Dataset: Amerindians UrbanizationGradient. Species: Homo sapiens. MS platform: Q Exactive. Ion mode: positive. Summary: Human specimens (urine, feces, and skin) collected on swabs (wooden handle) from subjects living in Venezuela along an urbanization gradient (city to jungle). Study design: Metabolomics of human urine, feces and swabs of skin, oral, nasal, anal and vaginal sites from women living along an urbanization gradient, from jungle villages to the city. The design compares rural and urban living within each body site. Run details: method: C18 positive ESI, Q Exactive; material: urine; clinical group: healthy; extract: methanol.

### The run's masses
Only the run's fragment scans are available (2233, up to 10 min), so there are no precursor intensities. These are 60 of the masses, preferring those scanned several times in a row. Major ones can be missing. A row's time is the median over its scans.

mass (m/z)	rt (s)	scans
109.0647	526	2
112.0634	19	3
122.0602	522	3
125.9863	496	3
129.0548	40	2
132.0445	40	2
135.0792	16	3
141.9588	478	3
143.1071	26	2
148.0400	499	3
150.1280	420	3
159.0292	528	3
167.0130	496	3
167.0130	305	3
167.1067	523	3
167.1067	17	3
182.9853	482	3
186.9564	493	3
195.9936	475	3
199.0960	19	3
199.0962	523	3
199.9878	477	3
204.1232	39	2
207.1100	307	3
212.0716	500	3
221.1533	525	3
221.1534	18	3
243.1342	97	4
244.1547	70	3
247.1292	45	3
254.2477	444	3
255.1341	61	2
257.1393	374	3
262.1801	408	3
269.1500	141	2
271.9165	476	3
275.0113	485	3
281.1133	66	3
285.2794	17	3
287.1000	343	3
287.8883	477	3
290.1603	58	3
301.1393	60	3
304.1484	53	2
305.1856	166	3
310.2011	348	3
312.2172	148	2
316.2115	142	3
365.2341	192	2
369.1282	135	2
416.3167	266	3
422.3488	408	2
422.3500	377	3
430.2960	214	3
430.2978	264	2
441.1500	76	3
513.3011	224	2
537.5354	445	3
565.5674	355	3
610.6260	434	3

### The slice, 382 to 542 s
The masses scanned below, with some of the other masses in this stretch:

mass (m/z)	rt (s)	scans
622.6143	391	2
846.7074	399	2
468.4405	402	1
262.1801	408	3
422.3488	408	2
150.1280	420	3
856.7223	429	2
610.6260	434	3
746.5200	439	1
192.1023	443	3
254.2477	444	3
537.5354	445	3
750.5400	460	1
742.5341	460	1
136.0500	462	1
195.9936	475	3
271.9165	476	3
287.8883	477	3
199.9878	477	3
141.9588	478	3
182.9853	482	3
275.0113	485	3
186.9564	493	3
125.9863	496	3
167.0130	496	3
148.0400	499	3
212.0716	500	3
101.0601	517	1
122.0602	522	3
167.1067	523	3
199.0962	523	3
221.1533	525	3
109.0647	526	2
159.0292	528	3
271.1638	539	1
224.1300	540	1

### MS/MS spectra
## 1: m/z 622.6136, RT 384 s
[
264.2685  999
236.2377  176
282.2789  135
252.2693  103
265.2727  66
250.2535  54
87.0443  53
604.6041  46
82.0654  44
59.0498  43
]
Level 3: Cer 18:1;O2/22:0 | C40H79NO3 | [M+H]+.
Peaks: m/z 59.0498 C3H7O+ | m/z 82.0654 C5H8N+ | m/z 87.0443 C4H7O2+ | m/z 236.2377 C16H30N+ | m/z 250.2535 C17H32N+ | m/z 252.2693 C17H34N+ | m/z 264.2685 C18H34N+ | m/z 282.2789 C18H36NO+ | m/z 604.6041 C40H78NO2+ (loss of H2O)

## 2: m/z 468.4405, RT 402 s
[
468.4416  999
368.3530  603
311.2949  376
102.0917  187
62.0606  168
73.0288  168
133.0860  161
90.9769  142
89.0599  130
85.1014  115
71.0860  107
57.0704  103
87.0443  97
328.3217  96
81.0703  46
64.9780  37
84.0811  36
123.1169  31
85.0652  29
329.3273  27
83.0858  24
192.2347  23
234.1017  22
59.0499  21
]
Likely formula C29H57NO3 ([M+H]+, ion C29H58NO3+).
Structure candidates for C29H57NO3 [M+H]+, most likely first: CCCCCCCCCCCCCCCCCC(=O)OCCN1C(C)(C)CC(O)CC1(C)C: 50% | none of these: 50%
Peaks: m/z 57.0704 C4H9+ | m/z 62.0606 C2H8NO+ | m/z 71.0860 C5H11+ | m/z 73.0288 C3H5O2+ | m/z 81.0703 C6H9+ | m/z 84.0811 C5H10N+ | m/z 85.0652 C5H9O+ | m/z 85.1014 C6H13+ | m/z 87.0443 C4H7O2+ | m/z 102.0917 C5H12NO+ | m/z 123.1169 C9H15+ | m/z 311.2949 C20H39O2+ | m/z 328.3217 C20H42NO2+ | m/z 368.3530 C23H46NO2+ | m/z 468.4416 C29H58NO3+ precursor

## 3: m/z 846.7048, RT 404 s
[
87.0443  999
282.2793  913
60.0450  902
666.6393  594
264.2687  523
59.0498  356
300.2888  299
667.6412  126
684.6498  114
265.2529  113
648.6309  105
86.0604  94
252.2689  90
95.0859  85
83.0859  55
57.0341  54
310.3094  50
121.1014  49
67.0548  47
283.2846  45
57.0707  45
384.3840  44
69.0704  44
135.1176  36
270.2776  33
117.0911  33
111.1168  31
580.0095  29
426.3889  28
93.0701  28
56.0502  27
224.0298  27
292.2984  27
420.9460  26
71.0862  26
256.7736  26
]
Likely formula C48H95NO10 ([M+H]+, ion C48H96NO10+). Likely class: Sphingolipids.
Peaks: m/z 57.0341 C3H5O+ | m/z 57.0707 C4H9+ | m/z 59.0498 C3H7O+ | m/z 60.0450 C2H6NO+ | m/z 67.0548 C5H7+ | m/z 69.0704 C5H9+ | m/z 83.0859 C6H11+ | m/z 86.0604 C4H8NO+ | m/z 87.0443 C4H7O2+ | m/z 95.0859 C7H11+ | m/z 121.1014 C9H13+ | m/z 252.2689 C17H34N+ | m/z 264.2687 C18H34N+ | m/z 265.2529 C18H33O+ | m/z 282.2793 C18H36NO+ | m/z 300.2888 C18H38NO2+ | m/z 310.3094 C20H40NO+ | m/z 384.3840 C24H50NO2+ | m/z 648.6309 C42H82NO3+ | m/z 666.6393 C42H84NO4+ | m/z 684.6498 C42H86NO5+

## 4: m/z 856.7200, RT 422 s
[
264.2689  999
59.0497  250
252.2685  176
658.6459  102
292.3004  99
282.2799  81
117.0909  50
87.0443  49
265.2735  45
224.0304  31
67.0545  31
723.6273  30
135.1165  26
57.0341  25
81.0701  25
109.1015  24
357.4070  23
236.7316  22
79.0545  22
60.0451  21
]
A weak lead: HexCer 44:1;O3, C50H97NO9, [M+H]+.
Peaks: m/z 59.0497 C3H7O+ | m/z 87.0443 C4H7O2+ | m/z 117.0909 C6H13O2+ | m/z 252.2685 C17H34N+ | m/z 264.2689 C18H34N+ | m/z 282.2799 C18H36NO+ | m/z 292.3004 C20H38N+ | m/z 658.6459 C48H82+•

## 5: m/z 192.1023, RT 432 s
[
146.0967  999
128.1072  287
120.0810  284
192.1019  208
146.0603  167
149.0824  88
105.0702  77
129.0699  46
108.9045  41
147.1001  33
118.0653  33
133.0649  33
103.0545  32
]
Level 3: related to the [M+H]+ ion of 2-Hydroxy-N-phenylpropanamide, CC(O)C(=O)Nc1ccccc1, with +C2H2 (+26.0157 Da). (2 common, 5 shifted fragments) Likely C11H13NO2, observed as [M+H]+. The link is tentative.
Peaks: m/z 103.0545 C8H7+ (loss of C3H7NO2) | m/z 105.0702 C8H9+ (loss of C3H5NO2) | m/z 118.0653 C8H8N+ (loss of C3H6O2) | m/z 120.0810 C8H10N+ (loss of C3H4O2) | m/z 129.0699 C10H9+ (loss of CH5NO2) | m/z 146.0603 C9H8NO+ (loss of C2H6O) | m/z 146.0967 C10H12N+ (loss of CH2O2) | m/z 192.1019 C11H14NO2+ precursor

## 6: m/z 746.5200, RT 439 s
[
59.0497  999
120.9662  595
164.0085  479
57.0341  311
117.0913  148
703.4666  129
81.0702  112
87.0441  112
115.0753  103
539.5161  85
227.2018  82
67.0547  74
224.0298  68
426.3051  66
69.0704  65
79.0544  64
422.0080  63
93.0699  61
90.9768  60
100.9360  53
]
Fragments with one fitting formula: 117.0913 C6H13O2+, 93.0699 C7H9+, 87.0441 C4H7O2+, 81.0702 C6H9+, 79.0544 C6H7+, 69.0704 C5H9+, 67.0547 C5H7+, 59.0497 C3H7O+, 57.0341 C3H5O+.

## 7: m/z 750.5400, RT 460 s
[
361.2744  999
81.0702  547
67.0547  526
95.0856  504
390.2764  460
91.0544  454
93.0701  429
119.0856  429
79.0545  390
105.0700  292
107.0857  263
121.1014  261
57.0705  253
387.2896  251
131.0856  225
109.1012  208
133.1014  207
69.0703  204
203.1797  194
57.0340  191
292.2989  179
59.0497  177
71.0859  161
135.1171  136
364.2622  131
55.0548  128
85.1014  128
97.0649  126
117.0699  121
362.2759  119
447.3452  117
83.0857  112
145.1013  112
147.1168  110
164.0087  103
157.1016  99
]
The ion is C43H77NO7P+.
Peaks: m/z 55.0548 C4H7+ | m/z 57.0340 C3H5O+ | m/z 57.0705 C4H9+ | m/z 59.0497 C3H7O+ | m/z 67.0547 C5H7+ | m/z 69.0703 C5H9+ | m/z 71.0859 C5H11+ | m/z 79.0545 C6H7+ | m/z 81.0702 C6H9+ | m/z 83.0857 C6H11+ | m/z 85.1014 C6H13+ | m/z 91.0544 C7H7+ | m/z 93.0701 C7H9+ | m/z 95.0856 C7H11+ | m/z 97.0649 C6H9O+ | m/z 105.0700 C8H9+ | m/z 107.0857 C8H11+ | m/z 109.1012 C8H13+ | m/z 117.0699 C9H9+ | m/z 119.0856 C9H11+ | m/z 121.1014 C9H13+ | m/z 131.0856 C10H11+ | m/z 133.1014 C10H13+ | m/z 135.1171 C10H15+ | m/z 145.1013 C11H13+ | m/z 147.1168 C11H15+ | m/z 157.1016 C12H13+ | m/z 203.1797 C15H23+ | m/z 292.2989 C20H38N+ | m/z 361.2744 C23H37O3+ | m/z 387.2896 C25H39O3+ | m/z 390.2764 C20H41NO4P+ | m/z 447.3452 C28H47O4+

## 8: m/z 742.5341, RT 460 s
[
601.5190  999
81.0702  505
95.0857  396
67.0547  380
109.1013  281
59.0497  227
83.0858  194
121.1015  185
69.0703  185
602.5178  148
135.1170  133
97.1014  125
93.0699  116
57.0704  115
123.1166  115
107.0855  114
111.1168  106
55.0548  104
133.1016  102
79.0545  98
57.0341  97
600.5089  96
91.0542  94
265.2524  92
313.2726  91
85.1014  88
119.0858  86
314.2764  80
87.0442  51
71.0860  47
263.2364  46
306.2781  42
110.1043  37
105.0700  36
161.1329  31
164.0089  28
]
Likely formula C41H76NO8P ([M+H]+, ion C41H77NO8P+).
Peaks: m/z 55.0548 C4H7+ | m/z 57.0341 C3H5O+ | m/z 57.0704 C4H9+ | m/z 59.0497 C3H7O+ | m/z 67.0547 C5H7+ | m/z 69.0703 C5H9+ | m/z 71.0860 C5H11+ | m/z 79.0545 C6H7+ | m/z 81.0702 C6H9+ | m/z 83.0858 C6H11+ | m/z 85.1014 C6H13+ | m/z 87.0442 C4H7O2+ | m/z 91.0542 C7H7+ | m/z 93.0699 C7H9+ | m/z 95.0857 C7H11+ | m/z 97.1014 C7H13+ | m/z 107.0855 C8H11+ | m/z 109.1013 C8H13+ | m/z 111.1168 C8H15+ | m/z 119.0858 C9H11+ | m/z 121.1015 C9H13+ | m/z 123.1166 C9H15+ | m/z 133.1016 C10H13+ | m/z 135.1170 C10H15+ | m/z 263.2364 C18H31O+ | m/z 265.2524 C18H33O+ | m/z 306.2781 C20H36NO+ | m/z 313.2726 C19H37O3+ | m/z 601.5190 C39H69O4+ | m/z 602.5178 C38H68NO4+

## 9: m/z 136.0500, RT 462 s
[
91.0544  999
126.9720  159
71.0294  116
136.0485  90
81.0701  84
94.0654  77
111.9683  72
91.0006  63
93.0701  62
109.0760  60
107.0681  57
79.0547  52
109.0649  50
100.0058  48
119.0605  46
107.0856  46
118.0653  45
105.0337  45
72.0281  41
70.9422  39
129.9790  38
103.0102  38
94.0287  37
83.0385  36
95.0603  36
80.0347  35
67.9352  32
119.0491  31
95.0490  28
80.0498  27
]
Fragments with one fitting formula: 81.0701 C6H9+.

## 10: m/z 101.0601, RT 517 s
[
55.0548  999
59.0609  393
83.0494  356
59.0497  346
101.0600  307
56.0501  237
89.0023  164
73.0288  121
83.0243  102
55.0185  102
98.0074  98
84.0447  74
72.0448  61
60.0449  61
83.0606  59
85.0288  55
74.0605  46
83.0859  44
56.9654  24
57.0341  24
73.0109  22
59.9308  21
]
Likely 5-valerolactone, O=C1CCCCO1 or a close isomer (C5H8O2, [M+H]+).
Structure candidates for C5H8O2 [M+H]+, most likely first: 5-valerolactone, O=C1CCCCO1: 24% | Gamma-Valerolactone, CC1CCC(=O)O1: 4% | none of these: 72%
Peaks: m/z 55.0185 C3H3O+ (loss of C2H6O) | m/z 55.0548 C4H7+ (loss of CH2O2) | m/z 59.0497 C3H7O+ (loss of C2H2O) | m/z 73.0288 C3H5O2+ (loss of C2H4) | m/z 83.0494 C5H7O+ (loss of H2O) | m/z 85.0288 C4H5O2+ (loss of CH4) | m/z 101.0600 C5H9O2+ precursor

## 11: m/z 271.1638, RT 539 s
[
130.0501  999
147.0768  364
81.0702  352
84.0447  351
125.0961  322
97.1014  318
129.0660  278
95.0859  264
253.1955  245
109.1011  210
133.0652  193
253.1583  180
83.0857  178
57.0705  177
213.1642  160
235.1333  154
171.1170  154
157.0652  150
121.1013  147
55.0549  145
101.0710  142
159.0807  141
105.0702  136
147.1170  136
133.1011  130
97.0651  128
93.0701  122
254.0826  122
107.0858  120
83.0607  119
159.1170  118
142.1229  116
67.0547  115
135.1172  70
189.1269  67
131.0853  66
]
Fragments with one fitting formula: 147.0768 C5H11N2O3+, 135.1172 C10H15+, 133.1011 C10H13+, 130.0501 C5H8NO3+, 129.0660 C5H9N2O2+, 121.1013 C9H13+, 109.1011 C8H13+, 107.0858 C8H11+, 105.0702 C8H9+, 101.0710 C4H9N2O+, 97.1014 C7H13+, 97.0651 C6H9O+, 95.0859 C7H11+, 93.0701 C7H9+, 84.0447 C4H6NO+, 83.0857 C6H11+, 83.0607 C4H7N2+, 81.0702 C6H9+, 67.0547 C5H7+, 57.0705 C4H9+, 55.0549 C4H7+.

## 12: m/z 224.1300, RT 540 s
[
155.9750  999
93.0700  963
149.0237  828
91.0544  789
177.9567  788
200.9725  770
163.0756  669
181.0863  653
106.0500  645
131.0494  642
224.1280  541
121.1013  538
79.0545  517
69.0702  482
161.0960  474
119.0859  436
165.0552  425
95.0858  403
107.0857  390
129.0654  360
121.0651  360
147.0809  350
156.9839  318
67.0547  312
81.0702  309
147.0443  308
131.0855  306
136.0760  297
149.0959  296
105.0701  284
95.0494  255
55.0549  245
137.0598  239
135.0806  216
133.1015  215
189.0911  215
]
Fragments with one fitting formula: 136.0760 C8H10NO+, 133.1015 C10H13+, 131.0855 C10H11+, 121.1013 C9H13+, 121.0651 C8H9O+, 119.0859 C9H11+, 107.0857 C8H11+, 106.0500 C3H8NO3+, 105.0701 C8H9+, 95.0858 C7H11+, 95.0494 C6H7O+, 93.0700 C7H9+, 91.0544 C7H7+, 81.0702 C6H9+, 79.0545 C6H7+, 69.0702 C5H9+, 67.0547 C5H7+, 55.0549 C4H7+.

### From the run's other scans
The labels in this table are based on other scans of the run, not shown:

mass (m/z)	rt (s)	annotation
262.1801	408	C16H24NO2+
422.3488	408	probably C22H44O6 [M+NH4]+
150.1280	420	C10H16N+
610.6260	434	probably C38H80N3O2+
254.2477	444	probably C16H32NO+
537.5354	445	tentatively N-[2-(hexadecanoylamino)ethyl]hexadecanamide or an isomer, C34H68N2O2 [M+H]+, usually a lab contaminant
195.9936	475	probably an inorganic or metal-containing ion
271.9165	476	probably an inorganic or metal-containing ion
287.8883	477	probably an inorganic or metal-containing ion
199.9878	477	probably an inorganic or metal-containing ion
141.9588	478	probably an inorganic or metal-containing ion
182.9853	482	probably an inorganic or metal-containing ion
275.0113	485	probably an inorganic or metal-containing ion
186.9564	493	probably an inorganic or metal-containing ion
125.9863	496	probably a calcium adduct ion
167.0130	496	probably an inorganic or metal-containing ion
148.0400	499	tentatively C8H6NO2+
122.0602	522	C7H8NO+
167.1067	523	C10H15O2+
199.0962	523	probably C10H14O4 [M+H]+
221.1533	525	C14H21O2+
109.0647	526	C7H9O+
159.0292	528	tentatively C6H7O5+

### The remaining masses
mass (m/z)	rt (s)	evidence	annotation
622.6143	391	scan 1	Cer 18:1;O2/22:0, C40H79NO3 [M+H]+
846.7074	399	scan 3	probably C48H95NO10 [M+H]+
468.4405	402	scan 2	probably C29H57NO3 [M+H]+
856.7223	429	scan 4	tentatively HexCer 44:1;O3, C50H97NO9 [M+H]+
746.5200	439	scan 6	unlabelled
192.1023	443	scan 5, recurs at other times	probably C11H13NO2 [M+H]+ (perhaps background, or a peak's tail)
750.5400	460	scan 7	C43H77NO7P+
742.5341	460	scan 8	probably C41H76NO8P [M+H]+
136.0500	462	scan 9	unlabelled
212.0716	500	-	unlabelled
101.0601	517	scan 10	likely 5-valerolactone or an isomer, C5H8O2 [M+H]+
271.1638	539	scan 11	unlabelled
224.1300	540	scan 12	unlabelled